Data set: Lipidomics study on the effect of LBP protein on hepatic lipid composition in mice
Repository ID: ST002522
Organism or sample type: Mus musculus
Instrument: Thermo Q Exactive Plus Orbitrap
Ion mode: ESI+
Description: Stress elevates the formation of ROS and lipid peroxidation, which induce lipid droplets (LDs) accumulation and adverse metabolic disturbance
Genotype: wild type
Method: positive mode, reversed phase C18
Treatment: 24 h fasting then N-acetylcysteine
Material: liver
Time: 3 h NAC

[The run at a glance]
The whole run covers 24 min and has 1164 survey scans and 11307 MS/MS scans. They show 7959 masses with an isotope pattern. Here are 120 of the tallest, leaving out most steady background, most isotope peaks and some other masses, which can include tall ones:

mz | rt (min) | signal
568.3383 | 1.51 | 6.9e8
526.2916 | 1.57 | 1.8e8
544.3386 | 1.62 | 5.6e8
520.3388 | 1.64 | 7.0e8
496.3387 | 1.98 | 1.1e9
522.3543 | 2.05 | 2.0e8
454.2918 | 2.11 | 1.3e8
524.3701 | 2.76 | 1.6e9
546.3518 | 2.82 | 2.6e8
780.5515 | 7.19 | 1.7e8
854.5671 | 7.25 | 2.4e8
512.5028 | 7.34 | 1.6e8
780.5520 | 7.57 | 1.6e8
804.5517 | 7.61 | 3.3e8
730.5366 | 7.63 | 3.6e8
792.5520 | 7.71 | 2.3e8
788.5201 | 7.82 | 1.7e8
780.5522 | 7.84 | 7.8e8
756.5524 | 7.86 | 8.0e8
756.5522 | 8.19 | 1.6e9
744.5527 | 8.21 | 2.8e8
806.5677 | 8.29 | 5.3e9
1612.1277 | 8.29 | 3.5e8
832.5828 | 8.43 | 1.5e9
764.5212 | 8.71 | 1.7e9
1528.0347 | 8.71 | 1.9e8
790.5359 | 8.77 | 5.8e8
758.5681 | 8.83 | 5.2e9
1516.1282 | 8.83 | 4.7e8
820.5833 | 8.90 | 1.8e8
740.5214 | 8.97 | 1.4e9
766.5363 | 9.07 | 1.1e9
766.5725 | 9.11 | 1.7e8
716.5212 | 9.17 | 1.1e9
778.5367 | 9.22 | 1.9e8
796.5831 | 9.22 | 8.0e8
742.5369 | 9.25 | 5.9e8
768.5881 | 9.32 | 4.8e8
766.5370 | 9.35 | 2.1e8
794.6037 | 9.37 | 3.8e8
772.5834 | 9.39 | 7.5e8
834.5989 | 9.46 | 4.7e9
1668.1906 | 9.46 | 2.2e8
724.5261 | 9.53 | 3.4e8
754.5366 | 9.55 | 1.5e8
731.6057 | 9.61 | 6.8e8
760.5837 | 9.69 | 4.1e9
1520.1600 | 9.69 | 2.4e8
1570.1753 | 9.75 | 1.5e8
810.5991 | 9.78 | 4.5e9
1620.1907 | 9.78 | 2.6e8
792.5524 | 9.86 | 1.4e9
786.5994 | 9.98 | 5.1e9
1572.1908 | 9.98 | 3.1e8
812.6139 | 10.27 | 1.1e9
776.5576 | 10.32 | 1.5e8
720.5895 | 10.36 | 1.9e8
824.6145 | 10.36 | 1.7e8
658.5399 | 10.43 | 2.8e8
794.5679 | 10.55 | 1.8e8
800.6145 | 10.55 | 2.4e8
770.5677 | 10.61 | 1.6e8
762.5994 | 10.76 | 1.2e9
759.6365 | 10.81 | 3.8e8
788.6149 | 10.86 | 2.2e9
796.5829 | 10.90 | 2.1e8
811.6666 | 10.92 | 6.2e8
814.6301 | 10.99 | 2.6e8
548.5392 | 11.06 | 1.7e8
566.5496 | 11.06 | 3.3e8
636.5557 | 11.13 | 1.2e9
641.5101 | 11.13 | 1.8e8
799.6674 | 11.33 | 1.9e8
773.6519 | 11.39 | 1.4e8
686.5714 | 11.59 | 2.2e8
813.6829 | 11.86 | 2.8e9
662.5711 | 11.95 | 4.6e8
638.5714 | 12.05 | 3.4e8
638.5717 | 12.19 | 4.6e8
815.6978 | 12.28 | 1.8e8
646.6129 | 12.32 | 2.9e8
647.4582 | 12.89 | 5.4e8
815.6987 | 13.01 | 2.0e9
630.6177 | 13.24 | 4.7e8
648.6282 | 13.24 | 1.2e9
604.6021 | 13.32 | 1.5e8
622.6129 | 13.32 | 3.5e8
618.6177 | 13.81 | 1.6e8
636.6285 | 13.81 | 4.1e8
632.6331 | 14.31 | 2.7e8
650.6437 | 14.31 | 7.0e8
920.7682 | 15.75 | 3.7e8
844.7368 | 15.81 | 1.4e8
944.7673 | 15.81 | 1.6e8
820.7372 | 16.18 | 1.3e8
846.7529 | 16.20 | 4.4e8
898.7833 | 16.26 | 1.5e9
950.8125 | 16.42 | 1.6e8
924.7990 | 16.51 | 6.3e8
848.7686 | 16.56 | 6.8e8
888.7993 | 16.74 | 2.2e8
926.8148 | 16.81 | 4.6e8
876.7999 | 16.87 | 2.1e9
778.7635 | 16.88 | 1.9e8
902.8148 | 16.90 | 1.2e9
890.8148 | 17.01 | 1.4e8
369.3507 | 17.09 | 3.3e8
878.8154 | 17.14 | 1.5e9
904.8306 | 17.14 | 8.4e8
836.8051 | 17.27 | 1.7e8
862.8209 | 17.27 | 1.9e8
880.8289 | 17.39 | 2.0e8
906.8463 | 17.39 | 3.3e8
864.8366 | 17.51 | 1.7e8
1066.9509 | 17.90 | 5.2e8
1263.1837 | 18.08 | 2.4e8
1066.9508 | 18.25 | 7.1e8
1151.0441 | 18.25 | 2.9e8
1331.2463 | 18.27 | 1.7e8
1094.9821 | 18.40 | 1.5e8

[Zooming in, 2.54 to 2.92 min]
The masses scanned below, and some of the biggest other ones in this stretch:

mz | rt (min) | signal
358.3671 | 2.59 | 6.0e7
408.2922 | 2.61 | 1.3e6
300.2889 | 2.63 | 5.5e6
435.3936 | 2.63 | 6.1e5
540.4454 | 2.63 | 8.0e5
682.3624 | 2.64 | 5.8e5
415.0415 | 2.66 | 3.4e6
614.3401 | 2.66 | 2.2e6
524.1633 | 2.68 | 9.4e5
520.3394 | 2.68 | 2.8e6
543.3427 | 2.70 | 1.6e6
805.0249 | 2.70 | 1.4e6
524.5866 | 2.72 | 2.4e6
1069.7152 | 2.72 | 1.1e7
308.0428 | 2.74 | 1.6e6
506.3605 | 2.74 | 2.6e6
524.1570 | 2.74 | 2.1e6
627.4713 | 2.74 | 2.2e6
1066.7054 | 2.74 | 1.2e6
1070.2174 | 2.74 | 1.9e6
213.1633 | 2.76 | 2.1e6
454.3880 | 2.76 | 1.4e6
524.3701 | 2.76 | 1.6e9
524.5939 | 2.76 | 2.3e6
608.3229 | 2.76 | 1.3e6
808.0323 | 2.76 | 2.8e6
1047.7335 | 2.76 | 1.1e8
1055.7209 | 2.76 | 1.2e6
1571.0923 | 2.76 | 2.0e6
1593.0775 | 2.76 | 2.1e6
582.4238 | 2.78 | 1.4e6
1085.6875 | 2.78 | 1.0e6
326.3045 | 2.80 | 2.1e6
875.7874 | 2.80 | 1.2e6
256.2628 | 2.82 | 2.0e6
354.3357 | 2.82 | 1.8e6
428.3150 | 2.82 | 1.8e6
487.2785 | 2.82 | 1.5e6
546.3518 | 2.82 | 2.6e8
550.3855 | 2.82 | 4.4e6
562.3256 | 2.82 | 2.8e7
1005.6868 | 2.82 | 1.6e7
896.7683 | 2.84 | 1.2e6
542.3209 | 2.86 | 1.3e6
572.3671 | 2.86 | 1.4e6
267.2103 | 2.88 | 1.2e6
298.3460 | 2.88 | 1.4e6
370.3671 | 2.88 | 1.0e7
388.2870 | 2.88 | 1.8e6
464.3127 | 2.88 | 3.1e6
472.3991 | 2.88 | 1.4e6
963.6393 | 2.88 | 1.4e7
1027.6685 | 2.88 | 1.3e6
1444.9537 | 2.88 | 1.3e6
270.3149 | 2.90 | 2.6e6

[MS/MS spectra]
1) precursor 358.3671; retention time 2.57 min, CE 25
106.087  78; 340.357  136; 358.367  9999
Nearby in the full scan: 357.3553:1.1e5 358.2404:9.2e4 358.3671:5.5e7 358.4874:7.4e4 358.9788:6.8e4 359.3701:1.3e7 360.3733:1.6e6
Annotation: The ion is C22H48NO2+. Estimated probability 1.00.
Peak formulas, by exact mass: m/z 358.367 C22H48NO2+ precursor | m/z 340.357 C22H46NO+

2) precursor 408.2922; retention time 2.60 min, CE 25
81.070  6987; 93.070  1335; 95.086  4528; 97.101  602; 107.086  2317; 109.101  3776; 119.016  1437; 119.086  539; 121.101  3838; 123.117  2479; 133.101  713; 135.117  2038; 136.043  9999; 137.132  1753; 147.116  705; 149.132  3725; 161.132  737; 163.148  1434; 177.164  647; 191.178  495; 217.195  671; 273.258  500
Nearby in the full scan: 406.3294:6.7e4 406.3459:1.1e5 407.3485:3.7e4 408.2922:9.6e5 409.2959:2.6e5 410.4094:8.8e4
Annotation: Likely formula C24H41NO2S ([M+H]+, ion C24H42NO2S+). Estimated probability 0.96.
Peak formulas, by exact mass: m/z 273.258 C20H33+ | m/z 217.195 C16H25+ | m/z 177.164 C13H21+ | m/z 163.148 C12H19+ | m/z 149.132 C11H17+ | m/z 147.116 C11H15+ | m/z 137.132 C10H17+ | m/z 136.043 C4H10NO2S+ | m/z 135.117 C10H15+ | m/z 133.101 C10H13+ | m/z 123.117 C9H15+ | m/z 121.101 C9H13+ | m/z 119.086 C9H11+ | m/z 119.016 C4H7O2S+ | m/z 109.101 C8H13+ | m/z 107.086 C8H11+ | m/z 97.101 C7H13+ | m/z 95.086 C7H11+ | m/z 93.070 C7H9+ | m/z 81.070 C6H9+
Chance of each structure for C24H41NO2S [M+H]+: COC(=O)C(N)CSCC=C(C)CCC=C(C)CCC=C(C)CCC=C(C)C, p=33% | COC(=O)C(CS)NCC=C(C)CCC=C(C)CCC=C(C)CCC=C(C)C, p=5% | COC(=O)C(N)CSC(C=C(C)CCC=C(C)C)CC=C(C)CCC=C(C)C, p=3% | not listed, p=59%

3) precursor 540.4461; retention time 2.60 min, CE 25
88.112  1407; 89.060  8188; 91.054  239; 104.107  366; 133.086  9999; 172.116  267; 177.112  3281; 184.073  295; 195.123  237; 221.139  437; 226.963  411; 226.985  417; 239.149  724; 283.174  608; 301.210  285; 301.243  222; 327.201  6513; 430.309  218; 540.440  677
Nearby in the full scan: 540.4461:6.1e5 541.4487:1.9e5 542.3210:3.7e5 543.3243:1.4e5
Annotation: Likely formula C28H58O8 ([M+NH4]+, ion C28H62NO8+). Estimated probability 0.94.
Peak formulas, by exact mass: m/z 327.201 C14H31O8+ | m/z 239.149 C10H23O6+
Chance of each structure for C28H58O8 [M+NH4]+: CCCCCCCCCCCCCCOCCOCCOCCOCCOCCOCCOCCO, p=53% | not listed, p=47%

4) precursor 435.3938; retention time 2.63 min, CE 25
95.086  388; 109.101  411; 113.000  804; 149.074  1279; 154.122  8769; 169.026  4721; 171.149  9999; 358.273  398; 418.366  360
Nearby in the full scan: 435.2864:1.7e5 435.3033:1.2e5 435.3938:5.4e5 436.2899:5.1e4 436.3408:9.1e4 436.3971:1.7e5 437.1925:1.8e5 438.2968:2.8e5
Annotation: The ion is C27H51N2O2+. Estimated probability 1.00.
Peak formulas, by exact mass: m/z 171.149 C9H19N2O+ | m/z 154.122 C9H16NO+ | m/z 109.101 C8H13+

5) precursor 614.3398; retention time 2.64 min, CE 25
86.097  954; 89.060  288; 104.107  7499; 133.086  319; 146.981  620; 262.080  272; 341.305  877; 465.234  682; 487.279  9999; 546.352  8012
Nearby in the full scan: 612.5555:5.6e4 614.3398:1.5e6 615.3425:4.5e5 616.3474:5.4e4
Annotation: Small ions: 104.107 C5H14NO+, 86.097 C5H12N+. Formula: undetermined. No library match.

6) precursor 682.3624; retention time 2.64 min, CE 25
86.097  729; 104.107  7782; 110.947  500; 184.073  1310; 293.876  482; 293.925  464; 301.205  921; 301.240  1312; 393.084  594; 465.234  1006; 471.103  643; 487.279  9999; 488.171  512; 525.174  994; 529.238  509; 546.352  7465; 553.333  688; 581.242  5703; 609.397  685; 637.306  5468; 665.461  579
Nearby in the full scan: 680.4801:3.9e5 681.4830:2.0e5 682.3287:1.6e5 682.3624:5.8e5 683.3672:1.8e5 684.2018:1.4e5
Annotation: Mass differences fit C2H7N to 637.306. Candidate ion formulas, none certain: C31H56NO15+ 0.65. Under C31H56NO15+: assigned product ions: 637.306 C29H49O15+, 581.242 C25H41O15+, 546.352 C24H52NO12+, 465.234 C21H37O11+. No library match.

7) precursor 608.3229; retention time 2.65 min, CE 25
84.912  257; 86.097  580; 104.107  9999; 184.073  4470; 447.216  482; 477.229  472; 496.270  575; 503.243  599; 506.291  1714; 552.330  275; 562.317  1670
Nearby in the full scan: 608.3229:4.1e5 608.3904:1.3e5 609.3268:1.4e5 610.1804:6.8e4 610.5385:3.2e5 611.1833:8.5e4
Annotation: Small ions: 104.107 C5H14NO+, 86.097 C5H12N+. Candidate ion formulas, none certain: C35H46NO8+ 0.20. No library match.

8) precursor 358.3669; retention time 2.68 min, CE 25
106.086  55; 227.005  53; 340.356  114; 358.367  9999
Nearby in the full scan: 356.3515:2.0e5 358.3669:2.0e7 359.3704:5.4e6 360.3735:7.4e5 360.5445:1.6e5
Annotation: Best ion formula, uncertain: C22H48NO2+.

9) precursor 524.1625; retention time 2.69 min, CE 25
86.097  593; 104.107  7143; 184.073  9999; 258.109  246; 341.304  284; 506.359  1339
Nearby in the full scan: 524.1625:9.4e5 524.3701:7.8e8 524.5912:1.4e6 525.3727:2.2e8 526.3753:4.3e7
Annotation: Small ions: 104.107 C5H14NO+, 86.097 C5H12N+. Candidate ion formulas, none certain: C24H27N3NaO9+ 0.26. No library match. The spectrum may be mixed.

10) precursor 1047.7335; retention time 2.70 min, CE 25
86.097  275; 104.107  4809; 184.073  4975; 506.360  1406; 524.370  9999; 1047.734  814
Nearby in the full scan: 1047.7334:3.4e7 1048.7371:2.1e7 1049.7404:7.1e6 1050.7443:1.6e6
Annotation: The ion is C52H109N2O14P2+. Estimated probability 0.99.
Peak formulas, by exact mass: m/z 1047.734 C52H109N2O14P2+ precursor | m/z 506.360 C26H53NO6P+ | m/z 184.073 C5H15NO4P+ | m/z 104.107 C5H14NO+

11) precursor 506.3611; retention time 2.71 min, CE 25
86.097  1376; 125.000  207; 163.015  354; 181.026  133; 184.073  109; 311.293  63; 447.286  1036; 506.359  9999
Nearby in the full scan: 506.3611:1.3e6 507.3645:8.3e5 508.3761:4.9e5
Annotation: Elutes with scan 10, which has this ion among its fragments, so it may be a piece formed before the scan. Without that clue: The ion is C26H53NO6P+. Estimated probability 1.00.
Peak formulas, by exact mass: m/z 506.359 C26H53NO6P+ precursor | m/z 447.286 C23H44O6P+ | m/z 184.073 C5H15NO4P+ | m/z 181.026 C5H10O5P+ | m/z 163.015 C5H8O4P+ | m/z 125.000 C2H6O4P+ | m/z 86.097 C5H12N+

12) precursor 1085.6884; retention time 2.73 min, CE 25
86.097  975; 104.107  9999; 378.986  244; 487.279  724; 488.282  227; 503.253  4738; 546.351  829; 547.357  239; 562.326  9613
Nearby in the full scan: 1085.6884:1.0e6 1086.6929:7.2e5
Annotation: The ion is C52H108KN2O14P2+. This ion alone may not settle the call. Estimated probability 0.95.
Peak formulas, by exact mass: m/z 104.107 C5H14NO+ | m/z 86.097 C5H12N+

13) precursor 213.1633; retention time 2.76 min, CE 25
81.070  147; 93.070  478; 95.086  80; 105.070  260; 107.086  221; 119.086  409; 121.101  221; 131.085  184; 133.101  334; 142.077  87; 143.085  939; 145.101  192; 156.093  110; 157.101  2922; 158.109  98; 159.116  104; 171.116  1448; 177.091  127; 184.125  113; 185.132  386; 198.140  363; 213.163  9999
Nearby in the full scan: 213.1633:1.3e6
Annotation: The ion is C16H21+. Estimated probability 1.00.
Peak formulas, by exact mass: m/z 213.163 C16H21+ precursor | m/z 198.140 C15H18+• | m/z 185.132 C14H17+ | m/z 171.116 C13H15+ | m/z 157.101 C12H13+ | m/z 145.101 C11H13+ | m/z 143.085 C11H11+ | m/z 133.101 C10H13+ | m/z 131.085 C10H11+ | m/z 121.101 C9H13+ | m/z 119.086 C9H11+ | m/z 107.086 C8H11+ | m/z 105.070 C8H9+ | m/z 93.070 C7H9+ | m/z 81.070 C6H9+

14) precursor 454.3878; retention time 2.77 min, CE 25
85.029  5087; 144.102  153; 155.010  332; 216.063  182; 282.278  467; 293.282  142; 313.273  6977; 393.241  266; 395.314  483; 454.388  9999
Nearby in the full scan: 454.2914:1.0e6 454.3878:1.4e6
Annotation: CAR 20:1, C27H51NO4, [M+H]+; acylcarnitine by its class-specific fragments. Double-bond position and branching are not determined.
Peak formulas, by exact mass: m/z 454.388 C27H52NO4+ precursor | m/z 282.278 C18H36NO+ | m/z 85.029 C4H5O2+

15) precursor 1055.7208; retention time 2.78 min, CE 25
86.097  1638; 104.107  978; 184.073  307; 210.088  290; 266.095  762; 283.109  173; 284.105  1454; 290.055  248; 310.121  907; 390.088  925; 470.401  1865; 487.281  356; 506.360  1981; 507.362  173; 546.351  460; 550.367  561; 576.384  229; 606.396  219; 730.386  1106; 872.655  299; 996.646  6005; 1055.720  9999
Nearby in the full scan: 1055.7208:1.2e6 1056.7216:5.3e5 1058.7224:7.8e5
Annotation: Small ions: 104.107 C5H14NO+, 86.097 C5H12N+. Formula: undetermined. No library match.

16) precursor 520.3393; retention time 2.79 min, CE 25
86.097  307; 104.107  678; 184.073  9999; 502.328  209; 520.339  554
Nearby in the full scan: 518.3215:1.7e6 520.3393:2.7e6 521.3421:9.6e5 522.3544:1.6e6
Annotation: Lipid: LPC 18:2 (C26H50NO7P, [M+H]+).
Peak formulas, by exact mass: m/z 520.339 C26H51NO7P+ precursor | m/z 184.073 C5H15NO4P+ | m/z 104.107 C5H14NO+

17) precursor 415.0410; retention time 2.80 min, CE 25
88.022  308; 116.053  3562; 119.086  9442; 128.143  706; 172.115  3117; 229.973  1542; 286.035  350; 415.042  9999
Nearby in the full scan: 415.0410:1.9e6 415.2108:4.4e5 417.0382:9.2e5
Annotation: Small ions: 128.143 C8H18N+, 119.086 C9H11+. Formula: undetermined. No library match.

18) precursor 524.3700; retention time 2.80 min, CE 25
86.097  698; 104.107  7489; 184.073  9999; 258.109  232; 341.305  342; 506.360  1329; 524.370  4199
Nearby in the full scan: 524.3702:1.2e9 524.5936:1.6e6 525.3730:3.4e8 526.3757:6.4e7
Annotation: [M+H]+ of LPC 18:0, C26H54NO7P (rule-based lipid annotation). The spectrum gives chain length, not branching or attachment site.
Peak formulas, by exact mass: m/z 524.370 C26H55NO7P+ precursor | m/z 506.360 C26H53NO6P+ | m/z 184.073 C5H15NO4P+ | m/z 104.107 C5H14NO+ | m/z 86.097 C5H12N+

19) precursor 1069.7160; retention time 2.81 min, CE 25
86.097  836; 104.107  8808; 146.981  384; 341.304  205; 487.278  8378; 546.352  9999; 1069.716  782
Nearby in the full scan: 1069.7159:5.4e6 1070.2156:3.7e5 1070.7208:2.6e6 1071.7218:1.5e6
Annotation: Appears at about the same time as scan 18, and together they fit one molecule, C26H54NO7P, as [M+H]+ there and [2M+Na]+ here. That would make the ion C52H108N2NaO14P2+.
Peak formulas, by exact mass: m/z 1069.716 C52H108N2NaO14P2+ precursor | m/z 104.107 C5H14NO+ | m/z 86.097 C5H12N+

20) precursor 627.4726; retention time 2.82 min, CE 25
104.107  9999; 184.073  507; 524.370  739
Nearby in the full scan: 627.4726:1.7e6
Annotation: Small ions: 104.107 C5H14NO+. Candidate ion formulas, none certain: C38H63N2O5+ 0.25. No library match.

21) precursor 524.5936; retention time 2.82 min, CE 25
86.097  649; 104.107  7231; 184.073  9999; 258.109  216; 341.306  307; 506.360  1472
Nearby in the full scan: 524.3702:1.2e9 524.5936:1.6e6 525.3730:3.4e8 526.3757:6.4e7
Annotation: Small ions: 104.107 C5H14NO+, 86.097 C5H12N+. Formula: undetermined. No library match. The spectrum may be mixed.

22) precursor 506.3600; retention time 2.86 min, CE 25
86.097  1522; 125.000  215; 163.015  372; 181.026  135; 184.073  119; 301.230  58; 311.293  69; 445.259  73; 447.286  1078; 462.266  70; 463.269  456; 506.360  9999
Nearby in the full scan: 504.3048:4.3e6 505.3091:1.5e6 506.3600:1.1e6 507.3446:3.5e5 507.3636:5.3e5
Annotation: Appears at about the same time as scan 18, which has this ion among its fragments, so it may be a piece broken off in the ion source. Going by this scan only: Best ion formula, uncertain: C26H53NO6P+. This ion alone may not settle the call. Estimated probability 0.88.
Peak formulas, by exact mass: m/z 506.360 C26H53NO6P+ precursor | m/z 447.286 C23H44O6P+ | m/z 184.073 C5H15NO4P+ | m/z 181.026 C5H10O5P+ | m/z 163.015 C5H8O4P+ | m/z 125.000 C2H6O4P+ | m/z 86.097 C5H12N+

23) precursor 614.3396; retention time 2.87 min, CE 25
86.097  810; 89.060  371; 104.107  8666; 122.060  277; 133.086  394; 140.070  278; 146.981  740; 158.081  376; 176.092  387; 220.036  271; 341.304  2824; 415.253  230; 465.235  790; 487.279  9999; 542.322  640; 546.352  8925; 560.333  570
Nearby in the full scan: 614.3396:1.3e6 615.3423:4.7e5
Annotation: Small ions: 104.107 C5H14NO+, 86.097 C5H12N+. Formula: undetermined. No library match.

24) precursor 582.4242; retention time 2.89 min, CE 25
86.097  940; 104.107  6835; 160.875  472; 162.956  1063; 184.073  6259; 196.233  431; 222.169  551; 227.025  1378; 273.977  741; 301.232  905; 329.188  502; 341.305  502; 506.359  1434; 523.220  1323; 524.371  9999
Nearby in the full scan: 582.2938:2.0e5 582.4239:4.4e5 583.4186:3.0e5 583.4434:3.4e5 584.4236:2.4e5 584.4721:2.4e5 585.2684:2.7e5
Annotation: Small ions: 104.107 C5H14NO+, 86.097 C5H12N+. Formula: undetermined. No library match.

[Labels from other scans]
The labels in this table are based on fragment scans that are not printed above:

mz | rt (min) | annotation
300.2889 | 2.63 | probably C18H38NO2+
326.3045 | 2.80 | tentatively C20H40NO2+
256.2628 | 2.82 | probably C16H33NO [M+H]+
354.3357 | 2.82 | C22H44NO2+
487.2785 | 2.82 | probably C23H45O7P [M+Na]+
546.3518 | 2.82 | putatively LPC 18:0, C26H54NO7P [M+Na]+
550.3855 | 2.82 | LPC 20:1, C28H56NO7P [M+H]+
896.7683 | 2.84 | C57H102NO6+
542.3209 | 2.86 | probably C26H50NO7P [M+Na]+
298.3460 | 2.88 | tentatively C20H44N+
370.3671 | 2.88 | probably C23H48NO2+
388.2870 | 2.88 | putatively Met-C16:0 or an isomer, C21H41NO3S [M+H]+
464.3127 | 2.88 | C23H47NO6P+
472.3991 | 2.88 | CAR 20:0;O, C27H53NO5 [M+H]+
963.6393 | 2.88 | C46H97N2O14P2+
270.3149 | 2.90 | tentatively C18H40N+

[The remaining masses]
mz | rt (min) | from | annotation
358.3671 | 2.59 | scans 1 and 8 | C22H48NO2+
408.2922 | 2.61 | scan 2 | probably C24H41NO2S [M+H]+
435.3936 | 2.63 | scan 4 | C27H51N2O2+
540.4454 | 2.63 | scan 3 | probably C28H58O8 [M+NH4]+
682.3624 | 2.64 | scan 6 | unknown
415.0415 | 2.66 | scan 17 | unknown
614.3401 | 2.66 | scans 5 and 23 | unknown
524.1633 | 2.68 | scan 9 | unknown
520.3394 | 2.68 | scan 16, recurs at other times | LPC 18:2, C26H50NO7P [M+H]+ (perhaps background, or a peak's tail)
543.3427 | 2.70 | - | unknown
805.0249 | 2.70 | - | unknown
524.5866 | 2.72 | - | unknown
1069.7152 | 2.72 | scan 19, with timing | probably [2M+Na]+ of the molecule that gives 524.3701 (LPC 18:0)
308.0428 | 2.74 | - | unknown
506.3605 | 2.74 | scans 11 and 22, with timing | C26H53NO6P+, probably an in-source fragment of the molecule that gives 524.3701 (LPC 18:0)
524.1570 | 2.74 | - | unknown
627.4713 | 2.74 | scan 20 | unknown
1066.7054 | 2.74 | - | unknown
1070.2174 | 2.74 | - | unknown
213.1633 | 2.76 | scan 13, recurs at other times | C16H21+ (perhaps background, or a peak's tail)
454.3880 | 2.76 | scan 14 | CAR 20:1, C27H51NO4 [M+H]+
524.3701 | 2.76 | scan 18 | LPC 18:0, C26H54NO7P [M+H]+
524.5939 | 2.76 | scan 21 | unknown
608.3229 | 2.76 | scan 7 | unknown
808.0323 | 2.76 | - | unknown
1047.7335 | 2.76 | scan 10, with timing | probably [2M+H]+ of the molecule that gives 524.3701 (LPC 18:0)
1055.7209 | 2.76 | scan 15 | unknown
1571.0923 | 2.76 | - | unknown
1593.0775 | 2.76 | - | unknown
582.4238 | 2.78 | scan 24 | unknown
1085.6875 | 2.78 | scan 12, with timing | probably [2M+K]+ of the molecule that gives 524.3701 (LPC 18:0)
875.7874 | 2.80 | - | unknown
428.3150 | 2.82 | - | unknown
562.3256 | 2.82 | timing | probably [M+K]+ of the molecule that gives 546.3518 (putatively LPC 18:0)
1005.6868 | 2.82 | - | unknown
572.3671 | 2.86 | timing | probably [M+Na]+ of the molecule that gives 550.3855 (LPC 20:1)
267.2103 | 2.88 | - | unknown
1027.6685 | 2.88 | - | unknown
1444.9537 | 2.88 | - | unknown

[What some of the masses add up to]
- At 2.76 min, 5 masses probably come from one molecule, LPC 18:0 (C26H54NO7P): 524.3701 [M+H]+, 1047.7335 [2M+H]+, 1069.7152 [2M+Na]+, 1085.6875 [2M+K]+ and 506.3605 fragment.
- At 2.82 min, 2 masses probably come from one molecule, putatively LPC 18:0 (C26H54NO7P): 546.3518 [M+Na]+ and 562.3256 [M+K]+.
- At 2.82 min, 2 masses probably come from one molecule, LPC 20:1 (C28H56NO7P): 550.3855 [M+H]+ and 572.3671 [M+Na]+.